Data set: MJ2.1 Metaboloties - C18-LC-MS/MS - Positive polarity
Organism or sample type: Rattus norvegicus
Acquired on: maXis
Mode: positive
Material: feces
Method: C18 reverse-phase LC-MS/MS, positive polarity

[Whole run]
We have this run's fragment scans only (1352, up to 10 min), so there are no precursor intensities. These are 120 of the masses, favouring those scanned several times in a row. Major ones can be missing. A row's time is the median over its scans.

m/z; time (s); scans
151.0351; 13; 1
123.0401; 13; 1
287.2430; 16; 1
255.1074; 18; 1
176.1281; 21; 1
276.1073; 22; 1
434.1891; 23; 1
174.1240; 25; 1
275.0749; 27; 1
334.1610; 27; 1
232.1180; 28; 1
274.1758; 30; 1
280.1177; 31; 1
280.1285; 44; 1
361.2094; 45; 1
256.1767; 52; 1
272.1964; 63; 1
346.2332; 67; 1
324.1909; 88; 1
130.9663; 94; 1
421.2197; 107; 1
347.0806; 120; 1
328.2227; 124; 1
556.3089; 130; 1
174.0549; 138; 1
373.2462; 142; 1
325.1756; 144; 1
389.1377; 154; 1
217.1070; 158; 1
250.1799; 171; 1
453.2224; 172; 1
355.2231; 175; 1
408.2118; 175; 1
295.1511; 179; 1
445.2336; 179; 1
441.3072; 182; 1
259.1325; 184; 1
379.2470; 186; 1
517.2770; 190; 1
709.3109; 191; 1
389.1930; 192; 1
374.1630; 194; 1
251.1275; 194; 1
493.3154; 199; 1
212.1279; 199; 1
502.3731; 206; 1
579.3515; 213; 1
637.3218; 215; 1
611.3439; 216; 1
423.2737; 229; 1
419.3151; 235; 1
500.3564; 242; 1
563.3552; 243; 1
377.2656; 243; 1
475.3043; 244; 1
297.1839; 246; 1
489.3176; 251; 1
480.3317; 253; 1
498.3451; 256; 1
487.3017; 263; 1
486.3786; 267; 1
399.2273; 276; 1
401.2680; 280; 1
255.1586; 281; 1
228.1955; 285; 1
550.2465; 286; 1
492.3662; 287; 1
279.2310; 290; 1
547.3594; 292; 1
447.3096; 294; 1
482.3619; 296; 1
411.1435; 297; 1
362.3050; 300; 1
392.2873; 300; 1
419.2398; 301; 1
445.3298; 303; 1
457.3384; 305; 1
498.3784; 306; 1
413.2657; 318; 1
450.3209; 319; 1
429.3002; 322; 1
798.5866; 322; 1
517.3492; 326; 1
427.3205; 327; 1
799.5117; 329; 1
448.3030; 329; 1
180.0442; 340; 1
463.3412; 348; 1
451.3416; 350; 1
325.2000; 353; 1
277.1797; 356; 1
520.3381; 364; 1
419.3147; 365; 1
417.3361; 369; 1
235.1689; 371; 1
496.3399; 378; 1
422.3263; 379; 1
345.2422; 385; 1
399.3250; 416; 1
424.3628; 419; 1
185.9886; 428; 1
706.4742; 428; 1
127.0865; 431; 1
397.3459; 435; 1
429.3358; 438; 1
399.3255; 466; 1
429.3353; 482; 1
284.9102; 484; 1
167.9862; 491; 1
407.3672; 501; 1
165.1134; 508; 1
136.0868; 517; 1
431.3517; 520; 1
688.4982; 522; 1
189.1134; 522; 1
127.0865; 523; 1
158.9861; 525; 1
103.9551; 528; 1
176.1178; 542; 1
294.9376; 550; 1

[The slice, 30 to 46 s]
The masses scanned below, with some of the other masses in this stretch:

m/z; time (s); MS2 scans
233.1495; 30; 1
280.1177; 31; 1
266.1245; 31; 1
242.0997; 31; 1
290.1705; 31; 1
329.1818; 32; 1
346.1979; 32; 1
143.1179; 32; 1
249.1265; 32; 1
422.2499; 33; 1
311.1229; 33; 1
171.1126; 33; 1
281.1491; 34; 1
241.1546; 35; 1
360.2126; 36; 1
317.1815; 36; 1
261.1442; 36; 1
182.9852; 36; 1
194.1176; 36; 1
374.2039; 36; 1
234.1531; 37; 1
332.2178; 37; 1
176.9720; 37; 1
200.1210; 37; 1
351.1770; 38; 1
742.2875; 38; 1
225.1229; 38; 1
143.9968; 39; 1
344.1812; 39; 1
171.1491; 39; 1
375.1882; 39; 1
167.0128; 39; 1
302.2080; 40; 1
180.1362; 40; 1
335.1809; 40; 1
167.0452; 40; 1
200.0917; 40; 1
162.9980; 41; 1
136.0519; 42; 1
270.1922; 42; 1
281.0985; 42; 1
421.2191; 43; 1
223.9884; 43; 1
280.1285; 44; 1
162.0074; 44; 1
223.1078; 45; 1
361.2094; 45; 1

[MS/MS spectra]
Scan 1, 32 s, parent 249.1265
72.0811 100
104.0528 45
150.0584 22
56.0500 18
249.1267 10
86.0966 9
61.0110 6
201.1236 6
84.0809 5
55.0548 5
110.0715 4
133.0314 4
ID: Assigned product ions: 150.0584 C5H12NO2S+, 104.0528 C4H10NS+, 72.0811 C4H10N+. Ion C10H21N2O3S+, likely [M+H]+ of C10H20N2O3S; structure open. Estimated probability 0.97.

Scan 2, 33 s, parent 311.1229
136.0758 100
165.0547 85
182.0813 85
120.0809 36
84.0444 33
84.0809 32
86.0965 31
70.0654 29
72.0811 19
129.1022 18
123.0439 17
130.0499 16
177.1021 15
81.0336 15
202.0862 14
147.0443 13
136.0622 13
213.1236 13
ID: Fragment formulas: 182.0813 C9H12NO3+, 165.0547 C9H9O3+, 136.0758 C8H10NO+, 130.0499 C5H8NO3+, 123.0439 C7H7O2+, 84.0444 C4H6NO+. Level 3: C14H18N2O6 | [M+H]+ | Glutamyltyrosine or isomer | NC(CCC(O)=NC(Cc1ccc(O)cc1)C(=O)O)C(=O)O Could also be alpha-Glutamyl-Tyrosine (NC(CCC(=O)O)C(=O)NC(Cc1ccc(O)cc1)C(=O)O).

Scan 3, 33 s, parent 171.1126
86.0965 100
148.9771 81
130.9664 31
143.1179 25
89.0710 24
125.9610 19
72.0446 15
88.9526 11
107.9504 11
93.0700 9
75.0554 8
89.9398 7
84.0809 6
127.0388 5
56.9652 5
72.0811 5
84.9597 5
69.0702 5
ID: Assigned product ions: 143.1179 C7H15N2O+, 89.0710 C3H9N2O+, 86.0965 C5H12N+, 72.0446 C3H6NO+. Ion formula C8H15N2O2+; adduct and structure open. Estimated probability 1.00.
Ranked candidates for C8H14N2O2 [M+H]+: 2-methyl-5-propan-2-yl-2,5-dihydropyrazine-3,6-diol, CC1N=C(O)C(C(C)C)N=C1O: 12%; 3-(2-methylpropyl)piperazine-2,5-dione, CC(C)CC1NC(=O)CNC1=O: 4%; none of these: 84%

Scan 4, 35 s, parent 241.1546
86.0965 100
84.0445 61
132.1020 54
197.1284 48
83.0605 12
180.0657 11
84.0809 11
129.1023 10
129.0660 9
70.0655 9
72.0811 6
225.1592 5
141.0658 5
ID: Assigned ions: 132.1020 C6H14NO2+, 86.0965 C5H12N+, 84.0445 C4H6NO+. Ion formula C12H21N2O3+; adduct and structure open. Estimated probability 0.97.

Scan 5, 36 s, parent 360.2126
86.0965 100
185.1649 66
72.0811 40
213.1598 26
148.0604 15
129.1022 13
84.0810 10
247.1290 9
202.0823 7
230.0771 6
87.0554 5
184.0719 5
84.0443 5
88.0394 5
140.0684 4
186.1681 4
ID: Assigned ions: 185.1649 C10H21N2O+, 86.0965 C5H12N+, 72.0811 C4H10N+. Ion C16H30N3O6+, likely [M+H]+ of C16H29N3O6; structure open. Estimated probability 0.98.
Ranked candidates for C16H29N3O6 [M+H]+: Val-Ile-Glu, CCC(C)C(NC(=O)C(N)C(C)C)C(=O)NC(CCC(=O)O)C(=O)O: 6%; Leu-Val-Glu, CC(C)CC(N)C(=O)NC(C(=O)NC(CCC(=O)O)C(=O)O)C(C)C: 4%; Ile-Val-Glu, CCC(C)C(N)C(=O)NC(C(=O)NC(CCC(=O)O)C(=O)O)C(C)C: 4%; none of these: 86%

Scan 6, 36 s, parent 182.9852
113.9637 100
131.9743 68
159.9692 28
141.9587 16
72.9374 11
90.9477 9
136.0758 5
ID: Reads as inorganic or metal-containing ion. Estimated probability 0.80.

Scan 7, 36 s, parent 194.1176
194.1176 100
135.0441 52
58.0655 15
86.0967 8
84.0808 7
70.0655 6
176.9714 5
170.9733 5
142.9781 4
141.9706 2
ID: Neutral losses: C3H9N to 135.0441. Fragment formulas: 135.0441 C8H7O2+, 86.0967 C5H12N+, 58.0655 C3H8N+. [M]+ of C11H16NO2; best candidate, uncertain: (4-carboxyphenyl)methyl-trimethylazanium, C[N+](C)(C)Cc1ccc(C(=O)O)cc1. Estimated probability 0.53.
Ranked candidates for C11H16NO2 [M]+: (4-carboxyphenyl)methyl-trimethylazanium, C[N+](C)(C)Cc1ccc(C(=O)O)cc1: 53%; (3-carboxyphenyl)methyl-trimethylazanium, C[N+](C)(C)Cc1cccc(C(=O)O)c1: 6%; none of these: 41%

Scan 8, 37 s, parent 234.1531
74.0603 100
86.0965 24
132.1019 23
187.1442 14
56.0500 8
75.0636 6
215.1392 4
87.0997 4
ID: Ion C10H21N2O4+, likely [M+H]+ of C10H20N2O4; structure open. The selected precursor is its M+1 isotope peak. Estimated probability 0.89.

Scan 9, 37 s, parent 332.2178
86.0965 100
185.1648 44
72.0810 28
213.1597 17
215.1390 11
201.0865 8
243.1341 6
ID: Fragments: 215.1390 C10H19N2O3+, 213.1597 C11H21N2O2+, 201.0865 C8H13N2O4+, 185.1648 C10H21N2O+, 86.0965 C5H12N+, 72.0810 C4H10N+. Tentatively Leu-Val-Thr, CC(C)CC(N)C(=O)NC(C(=O)NC(C(=O)O)C(C)O)C(C)C or a related isomer (C15H29N3O5, [M+H]+). Estimated probability 0.50.
Ranked candidates for C15H29N3O5 [M+H]+: Leu-Val-Thr, CC(C)CC(N)C(=O)NC(C(=O)NC(C(=O)O)C(C)O)C(C)C: 9%; Val-Leu-Thr, CC(C)CC(NC(=O)C(N)C(C)C)C(=O)NC(C(=O)O)C(C)O: 5%; Ile-Val-Thr, CCC(C)C(N)C(=O)NC(C(=O)NC(C(=O)O)C(C)O)C(C)C: 4%; none of these: 82%

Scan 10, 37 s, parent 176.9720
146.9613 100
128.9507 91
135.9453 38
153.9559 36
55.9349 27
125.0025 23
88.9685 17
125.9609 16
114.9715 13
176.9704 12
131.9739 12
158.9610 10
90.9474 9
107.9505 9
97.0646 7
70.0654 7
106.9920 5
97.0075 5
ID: Reads as inorganic or metal-containing ion. Estimated probability 0.80.

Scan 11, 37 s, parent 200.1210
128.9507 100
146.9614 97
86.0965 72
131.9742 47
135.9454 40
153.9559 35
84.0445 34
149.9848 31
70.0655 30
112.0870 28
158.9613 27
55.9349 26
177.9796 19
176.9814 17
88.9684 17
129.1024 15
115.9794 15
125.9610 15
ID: Fragments with one fitting formula: 86.0965 C5H12N+, 70.0655 C4H8N+.

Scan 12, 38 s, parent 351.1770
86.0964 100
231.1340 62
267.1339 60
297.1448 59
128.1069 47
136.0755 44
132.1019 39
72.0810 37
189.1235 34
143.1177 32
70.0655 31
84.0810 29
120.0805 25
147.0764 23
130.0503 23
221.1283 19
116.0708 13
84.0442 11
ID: Neutral losses: 3 H2O to 297.1448, C6H10O5 to 189.1235. Ion C14H27N2O8+, likely [M+H]+ of C14H26N2O8; structure open. A better scan would help confirm this. Estimated probability 0.85.

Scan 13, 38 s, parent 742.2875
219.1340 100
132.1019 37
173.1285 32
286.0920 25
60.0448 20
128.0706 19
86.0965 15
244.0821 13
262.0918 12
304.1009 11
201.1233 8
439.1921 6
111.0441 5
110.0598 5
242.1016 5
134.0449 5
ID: Fragments: 219.1340 C9H19N2O4+, 132.1019 C6H14NO2+. C29H48N3O19+ fits the precursor's mass; [M+H]+ of C29H47N3O19. Structure not assigned.

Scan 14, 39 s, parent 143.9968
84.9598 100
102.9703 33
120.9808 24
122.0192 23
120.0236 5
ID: Reads as inorganic or metal-containing ion. Estimated probability 0.80.

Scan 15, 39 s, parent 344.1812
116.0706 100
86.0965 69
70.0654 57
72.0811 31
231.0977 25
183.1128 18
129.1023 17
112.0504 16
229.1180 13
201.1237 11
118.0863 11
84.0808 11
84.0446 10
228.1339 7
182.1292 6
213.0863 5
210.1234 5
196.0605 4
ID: Assigned product ions: 116.0706 C5H10NO2+, 86.0965 C5H12N+, 72.0811 C4H10N+, 70.0654 C4H8N+. Tentatively Leu-Asp-Pro, CC(C)CC(N)C(=O)NC(CC(=O)O)C(=O)N1CCCC1C(=O)O or a related isomer (C15H25N3O6, [M+H]+). Estimated probability 0.51.
Ranked candidates for C15H25N3O6 [M+H]+: Leu-Asp-Pro, CC(C)CC(N)C(=O)NC(CC(=O)O)C(=O)N1CCCC1C(=O)O: 17%; Ile-Asp-Pro, CCC(C)C(N)C(=O)NC(CC(=O)O)C(=O)N1CCCC1C(=O)O: 8%; none of these: 75%

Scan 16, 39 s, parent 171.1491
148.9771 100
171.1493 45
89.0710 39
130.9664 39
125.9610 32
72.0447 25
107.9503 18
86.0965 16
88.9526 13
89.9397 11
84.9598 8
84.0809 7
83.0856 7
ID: Ion formula probably C9H19N2O+. Some main peaks are unassigned, so the spectrum may be mixed.

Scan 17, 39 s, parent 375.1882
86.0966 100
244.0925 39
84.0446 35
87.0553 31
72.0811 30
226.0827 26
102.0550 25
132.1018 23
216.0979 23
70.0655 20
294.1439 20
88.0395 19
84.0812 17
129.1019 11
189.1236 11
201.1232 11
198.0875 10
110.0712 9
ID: Peaks explained: 244.0925 C9H14N3O5+, 86.0966 C5H12N+, 84.0446 C4H6NO+. Tentatively Asn-Glu-Ile, CCC(C)C(NC(=O)C(CCC(=O)O)NC(=O)C(N)CC(N)=O)C(=O)O or a related isomer (C15H26N4O7, [M+H]+). Estimated probability 0.52.
Ranked candidates for C15H26N4O7 [M+H]+: Asn-Glu-Ile, CCC(C)C(NC(=O)C(CCC(=O)O)NC(=O)C(N)CC(N)=O)C(=O)O: 34%; Asn-Glu-Leu, CC(C)CC(NC(=O)C(CCC(=O)O)NC(=O)C(N)CC(N)=O)C(=O)O: 3%; none of these: 63%

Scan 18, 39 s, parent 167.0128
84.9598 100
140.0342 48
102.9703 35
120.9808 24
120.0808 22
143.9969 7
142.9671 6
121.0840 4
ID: Likely calcium adduct ion: CaC5H7N2O2+. Estimated probability 0.86.

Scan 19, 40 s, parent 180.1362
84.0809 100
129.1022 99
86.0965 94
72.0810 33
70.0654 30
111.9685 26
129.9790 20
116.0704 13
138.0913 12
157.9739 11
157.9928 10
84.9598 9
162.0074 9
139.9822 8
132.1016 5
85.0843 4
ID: Ion formula probably C11H18NO+. Estimated probability 0.85.

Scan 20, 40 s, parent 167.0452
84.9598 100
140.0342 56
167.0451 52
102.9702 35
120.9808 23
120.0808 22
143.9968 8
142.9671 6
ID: Neutral losses: HCN to 140.0342. Ion formula probably C7H7N2O3+. This spectrum alone may not be enough to confirm it. Some main peaks are unassigned, so the spectrum may be mixed.

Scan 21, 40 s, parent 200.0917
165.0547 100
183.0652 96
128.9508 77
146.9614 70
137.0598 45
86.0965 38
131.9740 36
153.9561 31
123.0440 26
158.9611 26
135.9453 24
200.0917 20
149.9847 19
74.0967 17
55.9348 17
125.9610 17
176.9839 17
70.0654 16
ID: Neutral losses: NH3 to 183.0652, H2O + NH3 to 165.0547. Fragment formulas: 183.0652 C9H11O4+, 165.0547 C9H9O3+, 137.0598 C8H9O2+, 123.0440 C7H7O2+. Ion formula probably C9H14NO4+.

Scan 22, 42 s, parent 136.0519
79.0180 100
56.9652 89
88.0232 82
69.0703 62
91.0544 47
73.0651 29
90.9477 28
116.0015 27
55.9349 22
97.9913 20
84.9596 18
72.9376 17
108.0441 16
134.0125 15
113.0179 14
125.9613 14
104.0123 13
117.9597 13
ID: Fragments with one fitting formula: 91.0544 C7H7+, 79.0180 C5H3O+, 73.0651 C4H9O+, 69.0703 C5H9+.

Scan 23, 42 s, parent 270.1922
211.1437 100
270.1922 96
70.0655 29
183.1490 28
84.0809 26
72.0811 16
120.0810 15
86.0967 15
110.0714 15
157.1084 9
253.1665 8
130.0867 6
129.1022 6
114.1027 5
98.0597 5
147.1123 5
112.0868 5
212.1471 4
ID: Peaks explained: 211.1437 C11H19N2O2+, 183.1490 C10H19N2O+, 70.0655 C4H8N+. Ion C12H24N5O2+, likely [M+H]+ of C12H23N5O2; structure open. Estimated probability 0.95. Likely class: Carboxylic acids and derivatives.
Ranked candidates for C12H23N5O2 [M+H]+: cyclo(L-Leu-Arg), CC(C)CC1NC(=O)C(CCCNC(=N)N)NC1=O: 19%; CCC(C)C1NC(=O)C(CCCNC(=N)N)NC1=O (in silico): 7%; none of these: 74%

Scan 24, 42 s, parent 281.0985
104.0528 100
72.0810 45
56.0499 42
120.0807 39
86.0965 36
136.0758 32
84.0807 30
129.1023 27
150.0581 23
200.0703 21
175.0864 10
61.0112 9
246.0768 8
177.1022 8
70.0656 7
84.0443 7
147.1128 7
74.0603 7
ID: Assigned product ions: 104.0528 C4H10NS+, 72.0810 C4H10N+, 56.0499 C3H6N+. [M+H]+ of C10H20N2O3S2; probably H-met-met-oh, CSCCC(N)C(=O)NC(CCSC)C(=O)O or a near isomer. Estimated probability 0.75.

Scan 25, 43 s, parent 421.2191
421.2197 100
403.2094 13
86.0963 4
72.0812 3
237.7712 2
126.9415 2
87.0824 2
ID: Neutral losses: H2O to 403.2094. Formula candidates: C22H28F3N4O+ 0.70; C18H33N2O9+ 0.15. The first would be C22H27F3N4O as [M+H]+. If C22H28F3N4O+: fragment formulas: 403.2094 C22H26F3N4+, 86.0963 C5H12N+, 72.0812 C4H10N+.

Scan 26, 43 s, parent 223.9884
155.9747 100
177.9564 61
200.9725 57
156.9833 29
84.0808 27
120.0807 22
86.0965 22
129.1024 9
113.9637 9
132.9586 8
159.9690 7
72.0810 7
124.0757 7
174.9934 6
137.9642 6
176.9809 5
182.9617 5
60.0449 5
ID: Reads as inorganic or metal-containing ion. Estimated probability 0.80.

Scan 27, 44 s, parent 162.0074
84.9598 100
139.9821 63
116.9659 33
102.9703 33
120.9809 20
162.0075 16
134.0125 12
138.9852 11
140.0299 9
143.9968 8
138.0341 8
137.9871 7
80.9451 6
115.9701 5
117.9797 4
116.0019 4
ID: Reads as inorganic or metal-containing ion. Estimated probability 0.80.

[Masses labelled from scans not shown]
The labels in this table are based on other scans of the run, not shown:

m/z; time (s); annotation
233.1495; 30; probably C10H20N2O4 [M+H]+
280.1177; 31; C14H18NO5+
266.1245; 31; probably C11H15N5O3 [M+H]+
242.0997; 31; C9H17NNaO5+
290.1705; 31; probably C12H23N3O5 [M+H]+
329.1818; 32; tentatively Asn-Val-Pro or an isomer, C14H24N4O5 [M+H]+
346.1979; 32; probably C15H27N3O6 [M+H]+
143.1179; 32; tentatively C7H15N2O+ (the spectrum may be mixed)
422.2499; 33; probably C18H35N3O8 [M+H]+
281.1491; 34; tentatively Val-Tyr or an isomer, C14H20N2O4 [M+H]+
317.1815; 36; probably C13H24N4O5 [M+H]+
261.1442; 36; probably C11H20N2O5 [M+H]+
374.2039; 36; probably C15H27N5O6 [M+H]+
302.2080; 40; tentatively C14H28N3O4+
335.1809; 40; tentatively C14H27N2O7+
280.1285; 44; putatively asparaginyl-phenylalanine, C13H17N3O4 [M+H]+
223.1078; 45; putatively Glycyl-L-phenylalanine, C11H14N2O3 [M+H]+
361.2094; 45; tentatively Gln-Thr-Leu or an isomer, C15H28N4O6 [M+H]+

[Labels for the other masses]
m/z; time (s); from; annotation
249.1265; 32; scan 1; probably C10H20N2O3S [M+H]+
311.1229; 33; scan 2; tentatively Glutamyltyrosine or an isomer, C14H18N2O6 [M+H]+
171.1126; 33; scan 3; C8H15N2O2+
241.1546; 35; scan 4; C12H21N2O3+
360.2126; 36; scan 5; probably C16H29N3O6 [M+H]+
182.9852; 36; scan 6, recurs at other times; probably an inorganic or metal-containing ion (perhaps background, or a peak's tail)
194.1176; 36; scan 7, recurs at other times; tentatively (4-carboxyphenyl)methyl-trimethylazanium, C11H16NO2 [M]+, usually a lab contaminant (perhaps background, or a peak's tail)
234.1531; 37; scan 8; perhaps an isotope peak of C10H21N2O4+
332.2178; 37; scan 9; tentatively Leu-Val-Thr or an isomer, C15H29N3O5 [M+H]+
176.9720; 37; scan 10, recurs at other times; probably an inorganic or metal-containing ion (perhaps background, or a peak's tail)
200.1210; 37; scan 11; unknown
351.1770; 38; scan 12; probably C14H26N2O8 [M+H]+
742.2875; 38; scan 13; probably C29H47N3O19 [M+H]+
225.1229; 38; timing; probably [M+H-2H2O]+ of the molecule that gives 261.1442 (C11H20N2O5)
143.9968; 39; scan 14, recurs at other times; probably an inorganic or metal-containing ion (perhaps background, or a peak's tail)
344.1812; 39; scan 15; tentatively Leu-Asp-Pro or an isomer, C15H25N3O6 [M+H]+
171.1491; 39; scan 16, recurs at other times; tentatively C9H19N2O+ (the spectrum may be mixed) (perhaps background, or a peak's tail)
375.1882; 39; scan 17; tentatively Asn-Glu-Ile or an isomer, C15H26N4O7 [M+H]+
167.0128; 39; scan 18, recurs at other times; probably a calcium adduct ion (perhaps background, or a peak's tail)
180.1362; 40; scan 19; tentatively C11H18NO+
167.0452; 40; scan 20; tentatively C7H7N2O3+ (the spectrum may be mixed)
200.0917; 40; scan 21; tentatively C9H14NO4+
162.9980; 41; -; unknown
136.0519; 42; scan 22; unknown
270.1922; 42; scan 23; probably C12H23N5O2 [M+H]+
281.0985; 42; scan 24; likely H-met-met-oh or an isomer, C10H20N2O3S2 [M+H]+
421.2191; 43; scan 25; unknown
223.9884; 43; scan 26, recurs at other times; probably an inorganic or metal-containing ion (perhaps background, or a peak's tail)
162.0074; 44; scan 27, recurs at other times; probably an inorganic or metal-containing ion (perhaps background, or a peak's tail)

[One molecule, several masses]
- At 36 s, 2 masses probably come from one molecule, C11H20N2O5: 261.1442 [M+H]+ and 225.1229 [M+H-2H2O]+.